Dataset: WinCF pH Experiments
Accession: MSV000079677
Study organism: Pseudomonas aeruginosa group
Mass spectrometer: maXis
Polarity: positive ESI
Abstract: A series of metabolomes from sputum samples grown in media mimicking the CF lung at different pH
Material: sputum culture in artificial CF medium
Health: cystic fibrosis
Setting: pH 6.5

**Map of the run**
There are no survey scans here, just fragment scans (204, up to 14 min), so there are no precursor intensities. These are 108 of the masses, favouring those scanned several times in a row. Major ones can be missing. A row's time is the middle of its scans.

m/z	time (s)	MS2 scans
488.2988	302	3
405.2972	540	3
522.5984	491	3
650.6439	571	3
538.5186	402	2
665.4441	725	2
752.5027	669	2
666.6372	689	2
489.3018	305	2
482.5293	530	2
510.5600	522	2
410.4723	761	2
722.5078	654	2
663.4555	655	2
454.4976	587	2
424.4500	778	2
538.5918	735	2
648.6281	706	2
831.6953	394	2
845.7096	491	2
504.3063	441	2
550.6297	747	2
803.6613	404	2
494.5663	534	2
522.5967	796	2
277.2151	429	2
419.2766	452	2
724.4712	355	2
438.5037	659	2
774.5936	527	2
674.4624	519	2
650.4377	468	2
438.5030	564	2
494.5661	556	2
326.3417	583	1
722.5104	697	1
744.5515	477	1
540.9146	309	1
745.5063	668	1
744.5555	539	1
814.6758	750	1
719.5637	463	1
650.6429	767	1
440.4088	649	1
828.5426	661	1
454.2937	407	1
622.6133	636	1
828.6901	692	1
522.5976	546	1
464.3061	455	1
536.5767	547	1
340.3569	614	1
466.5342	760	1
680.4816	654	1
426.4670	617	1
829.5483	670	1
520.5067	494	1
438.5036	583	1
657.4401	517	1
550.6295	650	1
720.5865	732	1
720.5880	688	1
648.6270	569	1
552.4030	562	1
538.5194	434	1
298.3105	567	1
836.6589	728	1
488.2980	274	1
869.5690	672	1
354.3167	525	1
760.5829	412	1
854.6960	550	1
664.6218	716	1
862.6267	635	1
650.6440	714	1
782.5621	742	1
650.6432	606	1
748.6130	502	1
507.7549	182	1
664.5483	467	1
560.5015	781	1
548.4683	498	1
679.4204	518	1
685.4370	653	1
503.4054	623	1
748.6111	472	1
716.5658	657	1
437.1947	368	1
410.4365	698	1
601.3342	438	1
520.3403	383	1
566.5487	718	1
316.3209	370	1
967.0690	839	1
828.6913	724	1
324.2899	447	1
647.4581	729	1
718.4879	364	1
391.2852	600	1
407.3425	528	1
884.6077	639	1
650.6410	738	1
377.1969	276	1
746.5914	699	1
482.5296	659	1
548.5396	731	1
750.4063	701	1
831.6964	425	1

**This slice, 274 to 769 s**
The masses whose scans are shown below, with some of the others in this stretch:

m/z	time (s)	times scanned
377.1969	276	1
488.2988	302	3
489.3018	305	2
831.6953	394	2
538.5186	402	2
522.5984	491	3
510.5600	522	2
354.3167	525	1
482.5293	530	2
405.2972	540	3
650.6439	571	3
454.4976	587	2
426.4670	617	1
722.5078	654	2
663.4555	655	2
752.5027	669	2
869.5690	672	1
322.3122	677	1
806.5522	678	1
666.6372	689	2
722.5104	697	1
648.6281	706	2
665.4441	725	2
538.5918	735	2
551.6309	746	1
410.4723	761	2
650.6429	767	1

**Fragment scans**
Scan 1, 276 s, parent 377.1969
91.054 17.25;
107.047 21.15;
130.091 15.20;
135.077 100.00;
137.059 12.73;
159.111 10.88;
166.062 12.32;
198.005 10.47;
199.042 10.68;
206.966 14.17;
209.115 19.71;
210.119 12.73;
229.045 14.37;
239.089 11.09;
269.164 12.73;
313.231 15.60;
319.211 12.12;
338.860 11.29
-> Tentative composition C21H29O6+. Some main peaks are unassigned, so the spectrum may be mixed.

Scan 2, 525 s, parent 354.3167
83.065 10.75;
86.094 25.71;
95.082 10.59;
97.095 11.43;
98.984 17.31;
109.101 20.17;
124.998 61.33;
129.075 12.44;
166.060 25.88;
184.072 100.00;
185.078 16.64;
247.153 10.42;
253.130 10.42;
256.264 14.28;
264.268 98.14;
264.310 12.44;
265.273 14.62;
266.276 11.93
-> By mass alone: 109.101 C8H13+. No formula scored well. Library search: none.

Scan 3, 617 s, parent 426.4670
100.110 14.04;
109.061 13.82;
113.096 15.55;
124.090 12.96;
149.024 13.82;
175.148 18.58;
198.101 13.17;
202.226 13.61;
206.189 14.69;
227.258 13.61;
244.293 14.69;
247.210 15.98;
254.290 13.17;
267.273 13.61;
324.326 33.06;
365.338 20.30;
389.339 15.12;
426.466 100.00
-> Tentative composition C28H60NO+. A better scan would help confirm this. Some main peaks are unassigned, so the spectrum may be mixed.

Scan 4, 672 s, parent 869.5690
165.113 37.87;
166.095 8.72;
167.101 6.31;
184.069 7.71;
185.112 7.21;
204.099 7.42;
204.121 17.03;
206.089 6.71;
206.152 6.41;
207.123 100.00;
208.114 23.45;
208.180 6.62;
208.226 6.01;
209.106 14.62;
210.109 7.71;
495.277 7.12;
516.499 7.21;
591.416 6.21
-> [M+H]+ of C46H80N2O13; a weak lead is Tilmicosin, CCC1OC(=O)CC(O)C(C)C(OC2OC(C)C(O)C(N(C)C)C2O)C(CCN2CC(C)CC(C)C2)CC(C)C(=O)C=CC(C)=CC1COC1OC(C)C(O)C(OC)C1OC or something close to it. A better scan would help confirm this. Estimated probability 0.62.
Structure candidates for C46H80N2O13 [M+H]+, most likely first:
39% Tilmicosin, CCC1OC(=O)CC(O)C(C)C(OC2OC(C)C(O)C(N(C)C)C2O)C(CCN2CC(C)CC(C)C2)CC(C)C(=O)C=CC(C)=CC1COC1OC(C)C(O)C(OC)C1OC
3% CCC1OC(=O)CC(O)C(C)C(OC2OC(C)C(O)C(N(C)C)C2O)C(CCN2CCCCCCC2)CC(C)C(=O)C=CC(C)=CC1COC1OC(C)C(O)C(OC)C1OC
58% none of these
Peak assignments:
165.113 C7H17O4+
206.152 C13H20NO+
207.123 C9H19O5+
209.106 C11H15NO3+•
495.277 C23H43O11+
516.499 C31H66NO4+

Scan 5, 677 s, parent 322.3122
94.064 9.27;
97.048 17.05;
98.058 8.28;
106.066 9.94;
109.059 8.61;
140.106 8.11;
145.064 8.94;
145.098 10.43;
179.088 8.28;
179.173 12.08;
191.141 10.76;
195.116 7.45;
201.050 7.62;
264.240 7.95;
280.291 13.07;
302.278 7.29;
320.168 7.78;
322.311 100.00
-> By mass alone: 106.066 C7H8N+, 94.064 C6H8N+. No formula scored well. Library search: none.

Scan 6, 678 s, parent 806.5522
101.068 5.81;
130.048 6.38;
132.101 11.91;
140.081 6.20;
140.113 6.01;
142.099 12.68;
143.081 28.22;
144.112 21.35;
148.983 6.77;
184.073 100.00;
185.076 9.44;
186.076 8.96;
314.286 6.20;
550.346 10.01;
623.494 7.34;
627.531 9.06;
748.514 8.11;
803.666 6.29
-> By mass alone: 144.112 C6H14N3O+, 143.081 C6H11N2O2+. No formula scored well. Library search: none.

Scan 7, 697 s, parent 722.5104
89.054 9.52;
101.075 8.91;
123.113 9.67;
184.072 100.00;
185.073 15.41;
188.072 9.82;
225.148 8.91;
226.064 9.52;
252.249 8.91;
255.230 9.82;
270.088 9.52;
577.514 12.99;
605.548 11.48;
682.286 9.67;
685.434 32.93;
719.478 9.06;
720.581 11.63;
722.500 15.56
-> Tentative composition C41H73NO7P+. Estimated probability 0.65. Class: Glycerophospholipids.
Peak assignments:
225.148 C13H21O3+
255.230 C16H31O2+
270.088 C12H17NO4P+
605.548 C39H73O4+

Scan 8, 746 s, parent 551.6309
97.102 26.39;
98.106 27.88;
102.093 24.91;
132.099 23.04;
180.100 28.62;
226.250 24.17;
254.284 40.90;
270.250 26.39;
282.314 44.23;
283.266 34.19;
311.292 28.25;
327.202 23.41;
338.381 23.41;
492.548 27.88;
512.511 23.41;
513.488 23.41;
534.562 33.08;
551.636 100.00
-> Tentative composition C38H80N+. What was isolated is the M+1 isotope of that ion.

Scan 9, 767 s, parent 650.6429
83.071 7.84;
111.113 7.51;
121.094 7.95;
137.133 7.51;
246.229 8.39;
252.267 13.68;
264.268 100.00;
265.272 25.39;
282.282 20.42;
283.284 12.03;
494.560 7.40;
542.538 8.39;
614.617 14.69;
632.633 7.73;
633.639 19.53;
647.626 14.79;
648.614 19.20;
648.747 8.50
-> Ion C42H84NO3+, likely [M+H]+ of C42H83NO3; structure open. Estimated probability 0.80. Class: Sphingolipids.
Peak assignments:
137.133 C10H17+
252.267 C17H34N+
264.268 C18H34N+
632.633 C42H82NO2+ (H2O lost)

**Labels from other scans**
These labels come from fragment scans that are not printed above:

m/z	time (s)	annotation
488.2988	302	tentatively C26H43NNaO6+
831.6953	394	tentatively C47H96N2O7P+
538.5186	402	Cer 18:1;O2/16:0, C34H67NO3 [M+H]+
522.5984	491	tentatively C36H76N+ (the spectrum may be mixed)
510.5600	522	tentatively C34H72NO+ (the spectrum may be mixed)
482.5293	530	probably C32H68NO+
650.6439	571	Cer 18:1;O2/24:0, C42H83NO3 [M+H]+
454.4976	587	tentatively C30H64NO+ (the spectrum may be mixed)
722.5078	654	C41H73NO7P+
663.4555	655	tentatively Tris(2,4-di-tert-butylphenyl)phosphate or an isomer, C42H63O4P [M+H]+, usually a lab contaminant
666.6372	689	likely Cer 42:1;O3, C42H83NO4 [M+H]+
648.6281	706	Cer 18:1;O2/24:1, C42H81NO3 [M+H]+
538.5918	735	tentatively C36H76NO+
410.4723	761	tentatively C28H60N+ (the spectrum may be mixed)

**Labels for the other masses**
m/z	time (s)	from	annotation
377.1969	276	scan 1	tentatively C21H29O6+ (the spectrum may be mixed)
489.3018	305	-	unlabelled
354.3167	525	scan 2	unlabelled
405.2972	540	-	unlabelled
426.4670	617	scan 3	tentatively C28H60NO+ (the spectrum may be mixed)
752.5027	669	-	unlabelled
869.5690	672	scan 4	tentatively Tilmicosin or an isomer, C46H80N2O13 [M+H]+
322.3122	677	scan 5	unlabelled
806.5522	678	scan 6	unlabelled
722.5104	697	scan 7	tentatively C41H73NO7P+
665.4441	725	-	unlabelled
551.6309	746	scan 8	perhaps an isotope peak of C38H80N+
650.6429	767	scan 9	probably C42H83NO3 [M+H]+